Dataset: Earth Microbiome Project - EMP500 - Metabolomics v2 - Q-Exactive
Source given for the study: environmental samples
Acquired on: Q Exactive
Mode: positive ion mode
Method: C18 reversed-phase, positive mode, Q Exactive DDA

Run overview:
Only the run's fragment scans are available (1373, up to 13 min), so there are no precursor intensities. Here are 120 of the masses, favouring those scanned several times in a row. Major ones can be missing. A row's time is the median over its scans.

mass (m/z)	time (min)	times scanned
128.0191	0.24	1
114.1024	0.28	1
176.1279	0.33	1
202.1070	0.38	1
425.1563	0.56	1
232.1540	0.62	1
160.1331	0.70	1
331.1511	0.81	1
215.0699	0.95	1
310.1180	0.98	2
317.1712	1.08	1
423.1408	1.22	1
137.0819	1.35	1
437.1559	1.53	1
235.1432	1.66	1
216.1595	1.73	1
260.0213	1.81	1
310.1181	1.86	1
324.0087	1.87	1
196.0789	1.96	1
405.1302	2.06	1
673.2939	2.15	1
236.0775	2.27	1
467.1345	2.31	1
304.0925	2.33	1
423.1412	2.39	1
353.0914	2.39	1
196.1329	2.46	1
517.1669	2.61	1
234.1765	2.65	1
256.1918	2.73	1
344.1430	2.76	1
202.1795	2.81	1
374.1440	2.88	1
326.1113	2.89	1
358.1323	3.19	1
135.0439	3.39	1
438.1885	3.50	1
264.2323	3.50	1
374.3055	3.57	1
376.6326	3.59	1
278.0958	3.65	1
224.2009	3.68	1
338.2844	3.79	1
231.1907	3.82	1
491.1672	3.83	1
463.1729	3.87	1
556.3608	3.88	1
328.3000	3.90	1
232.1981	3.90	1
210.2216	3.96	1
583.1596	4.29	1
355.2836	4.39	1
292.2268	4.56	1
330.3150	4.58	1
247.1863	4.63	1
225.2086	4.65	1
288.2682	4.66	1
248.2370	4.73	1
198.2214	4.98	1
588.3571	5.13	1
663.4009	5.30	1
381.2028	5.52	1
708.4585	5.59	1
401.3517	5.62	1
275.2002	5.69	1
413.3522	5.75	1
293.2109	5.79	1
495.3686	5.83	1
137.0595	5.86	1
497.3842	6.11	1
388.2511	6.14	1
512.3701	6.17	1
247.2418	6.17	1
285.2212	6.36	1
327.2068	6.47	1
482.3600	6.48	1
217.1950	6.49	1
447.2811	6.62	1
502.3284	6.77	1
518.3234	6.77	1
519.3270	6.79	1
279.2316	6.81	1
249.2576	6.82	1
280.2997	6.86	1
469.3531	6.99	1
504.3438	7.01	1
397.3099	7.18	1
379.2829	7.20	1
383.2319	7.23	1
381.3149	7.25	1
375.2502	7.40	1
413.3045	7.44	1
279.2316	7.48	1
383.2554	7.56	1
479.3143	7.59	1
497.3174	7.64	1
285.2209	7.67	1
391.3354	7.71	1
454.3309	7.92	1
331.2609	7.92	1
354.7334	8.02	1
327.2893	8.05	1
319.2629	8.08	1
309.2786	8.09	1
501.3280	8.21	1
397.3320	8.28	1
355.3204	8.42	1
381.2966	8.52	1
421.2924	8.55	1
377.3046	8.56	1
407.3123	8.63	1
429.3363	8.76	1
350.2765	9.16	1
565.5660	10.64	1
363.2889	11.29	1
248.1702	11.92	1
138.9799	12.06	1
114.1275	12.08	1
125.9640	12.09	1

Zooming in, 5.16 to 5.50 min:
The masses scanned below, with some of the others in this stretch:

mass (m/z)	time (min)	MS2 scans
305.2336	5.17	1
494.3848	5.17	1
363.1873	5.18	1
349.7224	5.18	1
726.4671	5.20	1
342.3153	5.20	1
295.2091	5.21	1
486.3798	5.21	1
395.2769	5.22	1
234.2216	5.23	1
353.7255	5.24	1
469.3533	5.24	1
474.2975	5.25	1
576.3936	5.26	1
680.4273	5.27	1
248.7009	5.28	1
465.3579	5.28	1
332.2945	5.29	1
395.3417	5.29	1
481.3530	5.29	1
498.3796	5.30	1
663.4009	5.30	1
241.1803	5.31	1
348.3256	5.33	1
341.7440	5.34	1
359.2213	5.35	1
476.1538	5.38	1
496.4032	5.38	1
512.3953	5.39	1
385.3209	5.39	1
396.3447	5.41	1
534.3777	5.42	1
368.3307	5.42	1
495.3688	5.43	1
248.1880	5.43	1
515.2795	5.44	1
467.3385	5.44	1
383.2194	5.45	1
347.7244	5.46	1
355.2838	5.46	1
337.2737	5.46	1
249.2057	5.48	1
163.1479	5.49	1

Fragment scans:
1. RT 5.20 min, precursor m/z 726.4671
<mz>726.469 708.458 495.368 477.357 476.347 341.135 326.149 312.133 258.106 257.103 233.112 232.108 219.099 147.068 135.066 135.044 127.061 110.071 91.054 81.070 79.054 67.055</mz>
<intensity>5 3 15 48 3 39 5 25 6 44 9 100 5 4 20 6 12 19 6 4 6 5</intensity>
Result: Small ions: 135.066 C6H7N4+, 110.071 C5H8N3+, 91.054 C7H7+, 79.054 C6H7+. Possible markers: 110.071 (histidine immonium).

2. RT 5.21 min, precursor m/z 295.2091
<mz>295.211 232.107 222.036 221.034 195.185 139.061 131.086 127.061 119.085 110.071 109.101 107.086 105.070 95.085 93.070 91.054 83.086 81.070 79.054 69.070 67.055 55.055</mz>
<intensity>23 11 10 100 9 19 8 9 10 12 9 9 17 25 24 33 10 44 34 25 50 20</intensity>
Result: Small ions: 119.085 C9H11+, 109.101 C8H13+, 107.086 C8H11+, 105.070 C8H9+, 95.085 C7H11+, 93.070 C7H9+, 91.054 C7H7+, 83.086 C6H11+, 81.070 C6H9+, 79.054 C6H7+, 69.070 C5H9+, 67.055 C5H7+. Possible markers: 91.054 (benzyl or tropylium).

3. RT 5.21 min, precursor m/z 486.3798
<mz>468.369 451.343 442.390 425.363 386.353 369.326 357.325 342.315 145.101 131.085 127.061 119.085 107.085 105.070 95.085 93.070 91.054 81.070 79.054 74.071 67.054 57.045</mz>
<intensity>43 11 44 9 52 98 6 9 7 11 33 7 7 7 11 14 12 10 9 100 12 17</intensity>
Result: Tentative formulas, best first: C28H48N5O2+, score 0.90. If right, neutral C28H47N5O2, [M+H]+. If C28H48N5O2+: assigned product ions: 468.369 C28H46N5O+, 451.343 C28H43N4O+, 442.390 C27H48N5+, 425.363 C27H45N4+, 386.353 C25H44N3+, 369.326 C25H41N2+, 357.325 C24H41N2+, 342.315 C24H40N+, 145.101 C11H13+, 131.085 C10H11+, 127.061 C4H7N4O+, 119.085 C9H11+, 107.085 C8H11+, 105.070 C8H9+, 95.085 C7H11+, 93.070 C7H9+, 91.054 C7H7+, 81.070 C6H9+, 79.054 C6H7+, 67.054 C5H7+, 57.045 C2H5N2+. Precursor loses H2O to 468.369, H2O + NH3 to 451.343, CO2 to 442.390.

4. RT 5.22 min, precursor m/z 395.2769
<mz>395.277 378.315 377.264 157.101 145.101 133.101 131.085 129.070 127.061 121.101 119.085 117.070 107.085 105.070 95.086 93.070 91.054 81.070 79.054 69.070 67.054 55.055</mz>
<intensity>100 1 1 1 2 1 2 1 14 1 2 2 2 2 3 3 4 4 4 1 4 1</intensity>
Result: Small ions: 157.101 C12H13+, 145.101 C11H13+, 133.101 C10H13+, 131.085 C10H11+, 129.070 C10H9+, 119.085 C9H11+, 117.070 C9H9+, 107.085 C8H11+, 105.070 C8H9+, 95.086 C7H11+, 93.070 C7H9+, 91.054 C7H7+, 81.070 C6H9+, 79.054 C6H7+, 69.070 C5H9+, 67.054 C5H7+. Possible markers: 91.054 (benzyl or tropylium).

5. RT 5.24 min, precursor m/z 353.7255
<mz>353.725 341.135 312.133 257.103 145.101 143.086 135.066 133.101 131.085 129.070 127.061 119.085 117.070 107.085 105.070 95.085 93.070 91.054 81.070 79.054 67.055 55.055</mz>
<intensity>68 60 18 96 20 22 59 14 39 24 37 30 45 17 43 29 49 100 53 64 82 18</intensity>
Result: Small ions: 145.101 C11H13+, 143.086 C11H11+, 135.066 C6H7N4+, 133.101 C10H13+, 131.085 C10H11+, 129.070 C10H9+, 119.085 C9H11+, 117.070 C9H9+, 107.085 C8H11+, 105.070 C8H9+, 95.085 C7H11+, 93.070 C7H9+, 91.054 C7H7+, 81.070 C6H9+, 79.054 C6H7+, 67.055 C5H7+, 55.055 C4H7+. Possible markers: 91.054 (benzyl or tropylium).

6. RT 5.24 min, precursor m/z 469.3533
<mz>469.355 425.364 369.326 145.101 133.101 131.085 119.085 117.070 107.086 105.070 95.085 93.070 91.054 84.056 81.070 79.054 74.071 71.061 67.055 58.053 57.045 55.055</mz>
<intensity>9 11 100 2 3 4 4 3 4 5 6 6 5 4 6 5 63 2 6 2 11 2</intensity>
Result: Tentative formulas, best first: C28H45N4O2+, score 0.28. Precursor loses CO2 to 425.364. Small ions: 95.085 C7H11+, 93.070 C7H9+, 81.070 C6H9+, 79.054 C6H7+, 74.071 C2H8N3+, 67.055 C5H7+.

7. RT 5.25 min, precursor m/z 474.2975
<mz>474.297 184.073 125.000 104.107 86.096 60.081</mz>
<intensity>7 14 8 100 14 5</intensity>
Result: Ion formula probably C24H45NO6P+. (p = 0.74). Class: Glycerophospholipids.
Annotated peaks: 474.297: C24H45NO6P+ precursor; 184.073: C5H15NO4P+; 125.000: C2H6O4P+; 104.107: C5H14NO+; 86.096: C5H12N+; 60.081: C3H10N+

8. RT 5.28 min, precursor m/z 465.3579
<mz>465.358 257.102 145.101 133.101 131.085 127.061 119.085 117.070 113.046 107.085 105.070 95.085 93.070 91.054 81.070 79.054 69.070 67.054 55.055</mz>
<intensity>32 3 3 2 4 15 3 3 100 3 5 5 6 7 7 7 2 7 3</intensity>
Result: Tentative formulas, best first: C29H45N4O+, score 0.14. Small ions: 93.070 C7H9+, 91.054 C7H7+, 81.070 C6H9+, 79.054 C6H7+, 67.054 C5H7+.

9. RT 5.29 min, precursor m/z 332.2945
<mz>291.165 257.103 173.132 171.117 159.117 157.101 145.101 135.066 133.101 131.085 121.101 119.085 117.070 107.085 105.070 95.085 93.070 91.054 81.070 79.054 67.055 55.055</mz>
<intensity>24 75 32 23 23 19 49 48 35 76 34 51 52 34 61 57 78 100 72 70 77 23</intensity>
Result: Ion formula C22H38NO+; adduct and structure open. (p = 0.99).
Annotated peaks: 173.132: C13H17+ (C9H21NO lost); 171.117: C13H15+; 159.117: C12H15+ (C10H23NO lost); 157.101: C12H13+; 145.101: C11H13+ (C11H25NO lost); 133.101: C10H13+ (C12H25NO lost); 131.085: C10H11+; 119.085: C9H11+; 117.070: C9H9+; 107.085: C8H11+; 105.070: C8H9+; 95.085: C7H11+; 93.070: C7H9+; 91.054: C7H7+; 81.070: C6H9+; 79.054: C6H7+; 67.055: C5H7+; 55.055: C4H7+

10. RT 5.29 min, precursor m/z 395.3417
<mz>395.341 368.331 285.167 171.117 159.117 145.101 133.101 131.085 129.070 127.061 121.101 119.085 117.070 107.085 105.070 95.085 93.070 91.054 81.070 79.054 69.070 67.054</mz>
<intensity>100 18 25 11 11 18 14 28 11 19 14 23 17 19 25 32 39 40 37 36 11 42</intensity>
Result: The ion is best explained as C27H43N2+.
Annotated peaks: 395.341: C27H43N2+ precursor; 368.331: C26H42N+ (HCN lost); 171.117: C13H15+; 159.117: C12H15+; 145.101: C11H13+; 133.101: C10H13+; 131.085: C10H11+; 129.070: C10H9+; 119.085: C9H11+; 117.070: C9H9+; 107.085: C8H11+; 105.070: C8H9+; 95.085: C7H11+; 93.070: C7H9+; 91.054: C7H7+; 81.070: C6H9+; 79.054: C6H7+; 69.070: C5H9+; 67.054: C5H7+

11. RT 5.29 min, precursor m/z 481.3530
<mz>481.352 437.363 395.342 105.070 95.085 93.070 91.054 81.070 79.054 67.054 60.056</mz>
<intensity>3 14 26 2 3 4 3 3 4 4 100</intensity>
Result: Tentative formulas, best first: C29H45N4O2+, score 0.59. If right, neutral C29H44N4O2, [M+H]+. If C29H45N4O2+: fragments: 437.363 C28H45N4+, 395.342 C27H43N2+, 67.054 C5H7+. Precursor loses CO2 to 437.363.

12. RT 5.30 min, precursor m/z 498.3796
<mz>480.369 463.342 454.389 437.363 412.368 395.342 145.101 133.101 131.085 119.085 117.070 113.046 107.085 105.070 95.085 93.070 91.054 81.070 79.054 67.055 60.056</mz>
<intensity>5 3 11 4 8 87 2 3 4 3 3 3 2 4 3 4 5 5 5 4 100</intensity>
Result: Precursor loses CO2 to 454.389.

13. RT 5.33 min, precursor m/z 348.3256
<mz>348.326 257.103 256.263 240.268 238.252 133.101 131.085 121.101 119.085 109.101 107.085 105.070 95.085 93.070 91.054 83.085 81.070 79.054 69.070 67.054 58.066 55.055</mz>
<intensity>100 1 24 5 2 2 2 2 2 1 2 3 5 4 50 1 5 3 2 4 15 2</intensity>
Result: Ion formula C23H42NO+; adduct and structure open. (p = 1.00). Class: Benzene and substituted derivatives.
Annotated peaks: 348.326: C23H42NO+ precursor; 256.263: C16H34NO+ (C7H8 lost); 240.268: C16H34N+ (C7H8O lost); 119.085: C9H11+; 105.070: C8H9+; 95.085: C7H11+; 93.070: C7H9+; 91.054: C7H7+; 81.070: C6H9+; 79.054: C6H7+; 69.070: C5H9+; 67.054: C5H7+; 58.066: C3H8N+

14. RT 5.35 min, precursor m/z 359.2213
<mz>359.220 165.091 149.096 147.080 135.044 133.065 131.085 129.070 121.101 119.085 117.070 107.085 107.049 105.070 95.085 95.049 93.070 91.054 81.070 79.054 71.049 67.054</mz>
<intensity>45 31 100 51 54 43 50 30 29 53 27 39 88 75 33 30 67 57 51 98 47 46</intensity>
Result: Likely formula C22H30O4 ([M+H]+, ion C22H31O4+). (p = 0.90).
Ranked candidates for C22H30O4 [M+H]+: Canrenoic acid, CC12CCC(=O)C=C1C=CC1C2CCC2(C)C1CCC2(O)CCC(=O)O 22%; 13-epi-13-J4-NeuroP, CCC1C(=O)C=CC1C=CC(O)CC=CCC=CCC=CCCC(=O)O 4%; something else 74%
Annotated peaks: 359.220: C22H31O4+ precursor; 165.091: C10H13O2+ (C12H18O2 lost); 149.096: C10H13O+; 147.080: C10H11O+; 135.044: C8H7O2+; 133.065: C9H9O+; 131.085: C10H11+; 129.070: C10H9+; 119.085: C9H11+; 117.070: C9H9+; 107.085: C8H11+; 107.049: C7H7O+; 105.070: C8H9+; 95.085: C7H11+; 95.049: C6H7O+; 93.070: C7H9+; 91.054: C7H7+; 81.070: C6H9+; 79.054: C6H7+; 71.049: C4H7O+; 67.054: C5H7+

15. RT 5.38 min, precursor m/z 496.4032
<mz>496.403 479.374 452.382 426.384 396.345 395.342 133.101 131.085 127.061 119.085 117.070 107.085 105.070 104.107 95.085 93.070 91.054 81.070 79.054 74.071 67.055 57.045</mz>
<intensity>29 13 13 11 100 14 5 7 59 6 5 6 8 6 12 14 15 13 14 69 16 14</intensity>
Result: Small ions: 133.101 C10H13+, 131.085 C10H11+, 119.085 C9H11+, 107.085 C8H11+, 105.070 C8H9+, 104.107 C5H14NO+, 95.085 C7H11+, 93.070 C7H9+, 91.054 C7H7+, 81.070 C6H9+, 79.054 C6H7+, 74.071 C2H8N3+, 67.055 C5H7+.

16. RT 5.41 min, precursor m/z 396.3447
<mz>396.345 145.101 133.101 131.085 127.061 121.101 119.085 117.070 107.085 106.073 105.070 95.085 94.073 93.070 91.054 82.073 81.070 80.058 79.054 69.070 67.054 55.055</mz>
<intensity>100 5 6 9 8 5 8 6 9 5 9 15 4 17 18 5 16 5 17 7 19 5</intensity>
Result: Small ions: 145.101 C11H13+, 133.101 C10H13+, 131.085 C10H11+, 119.085 C9H11+, 117.070 C9H9+, 107.085 C8H11+, 105.070 C8H9+, 95.085 C7H11+, 93.070 C7H9+, 91.054 C7H7+, 81.070 C6H9+, 79.054 C6H7+, 69.070 C5H9+, 67.054 C5H7+. Possible markers: 91.054 (benzyl or tropylium).

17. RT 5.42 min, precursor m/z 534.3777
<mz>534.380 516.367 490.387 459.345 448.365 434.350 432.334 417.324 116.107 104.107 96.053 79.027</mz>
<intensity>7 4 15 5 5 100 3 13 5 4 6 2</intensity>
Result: Ion formula probably C31H52NO6+. This scan alone may not settle the call.

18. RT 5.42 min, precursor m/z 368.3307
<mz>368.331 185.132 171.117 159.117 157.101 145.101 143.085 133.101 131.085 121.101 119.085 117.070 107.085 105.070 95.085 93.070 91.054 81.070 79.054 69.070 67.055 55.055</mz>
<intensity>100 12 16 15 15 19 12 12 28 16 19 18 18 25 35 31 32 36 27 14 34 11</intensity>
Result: Ion formula probably C26H42N+. (p = 0.68).
Annotated peaks: 368.331: C26H42N+ precursor; 185.132: C14H17+ (C12H25N lost); 171.117: C13H15+ (C13H27N lost); 159.117: C12H15+; 157.101: C12H13+; 145.101: C11H13+; 143.085: C11H11+; 133.101: C10H13+; 131.085: C10H11+; 119.085: C9H11+; 117.070: C9H9+; 107.085: C8H11+; 105.070: C8H9+; 95.085: C7H11+; 93.070: C7H9+; 91.054: C7H7+; 81.070: C6H9+; 79.054: C6H7+; 69.070: C5H9+; 67.055: C5H7+; 55.055: C4H7+

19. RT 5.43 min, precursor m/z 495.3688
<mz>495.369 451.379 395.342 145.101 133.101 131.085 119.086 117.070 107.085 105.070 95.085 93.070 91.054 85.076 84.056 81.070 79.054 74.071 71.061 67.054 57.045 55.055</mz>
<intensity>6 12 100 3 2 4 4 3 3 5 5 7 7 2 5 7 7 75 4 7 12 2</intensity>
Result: Tentative formulas, best first: C30H47N4O2+, score 0.26. Precursor loses CO2 to 451.379. Small ions: 105.070 C8H9+, 95.085 C7H11+, 93.070 C7H9+, 91.054 C7H7+, 84.056 C3H6N3+, 81.070 C6H9+, 79.054 C6H7+, 74.071 C2H8N3+, 67.054 C5H7+.

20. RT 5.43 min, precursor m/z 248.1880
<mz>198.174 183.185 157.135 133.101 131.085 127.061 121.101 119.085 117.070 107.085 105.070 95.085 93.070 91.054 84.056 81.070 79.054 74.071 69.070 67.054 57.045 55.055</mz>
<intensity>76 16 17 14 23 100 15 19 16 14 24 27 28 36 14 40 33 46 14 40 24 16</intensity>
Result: Small ions: 84.056 C3H6N3+, 74.071 C2H8N3+, 69.070 C5H9+, 57.045 C2H5N2+.

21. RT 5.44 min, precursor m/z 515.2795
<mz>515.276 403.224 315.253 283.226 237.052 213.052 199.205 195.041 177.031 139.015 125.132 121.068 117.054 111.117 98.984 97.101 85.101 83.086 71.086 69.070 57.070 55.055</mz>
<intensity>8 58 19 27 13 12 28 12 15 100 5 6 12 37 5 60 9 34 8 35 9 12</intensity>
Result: Tentative formulas, best first: C28H44NaO5S+, score 0.10. Small ions: 125.132 C9H17+, 117.054 C5H9O3+, 111.117 C8H15+, 97.101 C7H13+, 85.101 C6H13+, 83.086 C6H11+, 71.086 C5H11+, 69.070 C5H9+, 57.070 C4H9+.

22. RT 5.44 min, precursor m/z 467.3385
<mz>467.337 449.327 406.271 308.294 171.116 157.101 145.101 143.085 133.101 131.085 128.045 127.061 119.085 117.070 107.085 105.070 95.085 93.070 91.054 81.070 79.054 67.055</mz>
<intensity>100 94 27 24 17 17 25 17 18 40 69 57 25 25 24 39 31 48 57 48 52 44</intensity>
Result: Tentative formulas, best first: C28H43N4O2+, score 0.64. If right, neutral C28H42N4O2, [M+H]+. If C28H43N4O2+: assigned ions: 449.327 C28H41N4O+, 308.294 C20H38NO+, 171.116 C13H15+, 157.101 C12H13+, 145.101 C11H13+, 143.085 C11H11+, 133.101 C10H13+, 131.085 C10H11+, 128.045 C4H6N3O2+, 127.061 C4H7N4O+, 119.085 C9H11+, 117.070 C9H9+, 107.085 C8H11+, 105.070 C8H9+, 95.085 C7H11+, 93.070 C7H9+, 91.054 C7H7+, 81.070 C6H9+, 79.054 C6H7+, 67.055 C5H7+. Precursor loses H2O to 449.327.

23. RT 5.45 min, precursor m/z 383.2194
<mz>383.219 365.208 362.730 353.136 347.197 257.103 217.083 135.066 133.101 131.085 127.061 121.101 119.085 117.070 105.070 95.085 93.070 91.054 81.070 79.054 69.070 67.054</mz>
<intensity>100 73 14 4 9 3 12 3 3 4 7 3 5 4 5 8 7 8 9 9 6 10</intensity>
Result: Likely formula C22H32O4 ([M+Na]+, ion C22H32NaO4+). (p = 0.95).
Ranked candidates for C22H32O4 [M+Na]+: Iloprost, CC#CCC(C)C(O)C=CC1C(O)CC2CC(=CCCCC(=O)O)CC21 14%; something else 86%
Annotated peaks: 383.219: C22H32NaO4+ precursor; 365.208: C22H30NaO3+ (H2O lost); 217.083: C11H14NaO3+ (C11H18O lost); 133.101: C10H13+; 131.085: C10H11+; 119.085: C9H11+; 117.070: C9H9+; 105.070: C8H9+; 95.085: C7H11+; 93.070: C7H9+; 91.054: C7H7+; 81.070: C6H9+; 79.054: C6H7+; 69.070: C5H9+; 67.054: C5H7+

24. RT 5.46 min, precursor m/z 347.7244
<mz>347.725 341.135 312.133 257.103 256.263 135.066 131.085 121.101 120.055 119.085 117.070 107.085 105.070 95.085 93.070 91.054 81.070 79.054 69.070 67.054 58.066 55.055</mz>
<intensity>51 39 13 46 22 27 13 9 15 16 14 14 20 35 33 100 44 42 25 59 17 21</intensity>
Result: Small ions: 135.066 C6H7N4+, 131.085 C10H11+, 120.055 C6H6N3+, 119.085 C9H11+, 117.070 C9H9+, 107.085 C8H11+, 105.070 C8H9+, 95.085 C7H11+, 93.070 C7H9+, 91.054 C7H7+, 81.070 C6H9+, 79.054 C6H7+, 69.070 C5H9+, 67.054 C5H7+, 58.066 C3H8N+. Possible markers: 91.054 (benzyl or tropylium).

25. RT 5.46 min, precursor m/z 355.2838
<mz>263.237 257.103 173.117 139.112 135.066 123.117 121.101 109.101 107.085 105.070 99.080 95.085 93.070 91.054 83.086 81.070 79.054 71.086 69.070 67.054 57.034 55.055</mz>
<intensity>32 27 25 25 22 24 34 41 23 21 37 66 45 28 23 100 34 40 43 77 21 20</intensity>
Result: Likely formula C21H38O4 ([M+H]+, ion C21H39O4+). (p = 0.92).
Annotated peaks: 263.237: C18H31O+ (C3H8O3 lost); 173.117: C9H17O3+ (C12H22O lost); 139.112: C9H15O+; 123.117: C9H15+; 109.101: C8H13+; 107.085: C8H11+; 105.070: C8H9+; 99.080: C6H11O+; 95.085: C7H11+; 93.070: C7H9+; 91.054: C7H7+; 83.086: C6H11+; 81.070: C6H9+; 79.054: C6H7+; 71.086: C5H11+; 69.070: C5H9+; 67.054: C5H7+; 57.034: C3H5O+; 55.055: C4H7+

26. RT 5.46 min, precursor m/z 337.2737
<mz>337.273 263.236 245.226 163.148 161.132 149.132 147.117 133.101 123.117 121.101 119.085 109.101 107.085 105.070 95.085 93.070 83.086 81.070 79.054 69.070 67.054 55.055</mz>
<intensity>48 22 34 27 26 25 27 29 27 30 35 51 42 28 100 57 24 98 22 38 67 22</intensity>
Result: Comes out with scan 25, and together they fit one molecule, C21H38O4, as [M+H]+ there and [M+H-H2O]+ here. So this ion is probably C21H37O3+.
Annotated peaks: 337.273: C21H37O3+ precursor; 263.236: C18H31O+ (C3H6O2 lost); 245.226: C18H29+ (C3H8O3 lost); 163.148: C12H19+ (C9H18O3 lost); 161.132: C12H17+ (C9H20O3 lost); 149.132: C11H17+ (C10H20O3 lost); 147.117: C11H15+ (C10H22O3 lost); 133.101: C10H13+; 123.117: C9H15+; 119.085: C9H11+; 109.101: C8H13+; 107.085: C8H11+; 105.070: C8H9+; 95.085: C7H11+; 93.070: C7H9+; 83.086: C6H11+; 81.070: C6H9+; 79.054: C6H7+; 69.070: C5H9+; 67.054: C5H7+; 55.055: C4H7+

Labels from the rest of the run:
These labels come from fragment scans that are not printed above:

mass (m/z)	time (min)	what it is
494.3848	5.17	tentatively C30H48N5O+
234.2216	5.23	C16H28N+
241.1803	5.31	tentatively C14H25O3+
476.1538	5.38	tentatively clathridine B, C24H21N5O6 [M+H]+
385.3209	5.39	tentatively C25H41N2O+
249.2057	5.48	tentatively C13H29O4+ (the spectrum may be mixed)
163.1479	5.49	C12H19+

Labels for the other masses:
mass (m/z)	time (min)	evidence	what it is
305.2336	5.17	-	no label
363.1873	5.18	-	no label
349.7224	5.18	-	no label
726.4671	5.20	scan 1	no label
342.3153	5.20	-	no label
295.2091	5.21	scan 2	no label
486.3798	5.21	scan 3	no label
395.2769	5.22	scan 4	no label
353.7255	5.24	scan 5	no label
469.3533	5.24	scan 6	no label
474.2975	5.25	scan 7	tentatively C24H45NO6P+
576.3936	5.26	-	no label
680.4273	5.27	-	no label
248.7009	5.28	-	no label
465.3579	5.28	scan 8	no label
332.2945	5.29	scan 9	C22H38NO+
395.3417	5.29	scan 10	C27H43N2+
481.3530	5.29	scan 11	no label
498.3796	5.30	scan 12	no label
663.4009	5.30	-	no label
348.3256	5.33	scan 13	C23H42NO+
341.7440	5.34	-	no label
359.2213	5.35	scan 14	probably C22H30O4 [M+H]+
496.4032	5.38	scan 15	no label
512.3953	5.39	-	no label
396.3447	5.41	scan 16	no label
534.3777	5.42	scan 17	tentatively C31H52NO6+
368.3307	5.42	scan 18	tentatively C26H42N+
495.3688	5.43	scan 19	no label
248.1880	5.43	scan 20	no label
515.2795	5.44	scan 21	no label
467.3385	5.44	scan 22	no label
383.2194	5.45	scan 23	probably C22H32O4 [M+Na]+
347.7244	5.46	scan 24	no label
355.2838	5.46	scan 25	probably C21H38O4 [M+H]+
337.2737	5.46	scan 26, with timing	probably [M+H-H2O]+ of the molecule that gives 355.2838 (C21H38O4)

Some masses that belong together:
- At 5.46 min, 2 masses probably come from one molecule, C21H38O4: 355.2838 [M+H]+ and 337.2737 [M+H-H2O]+.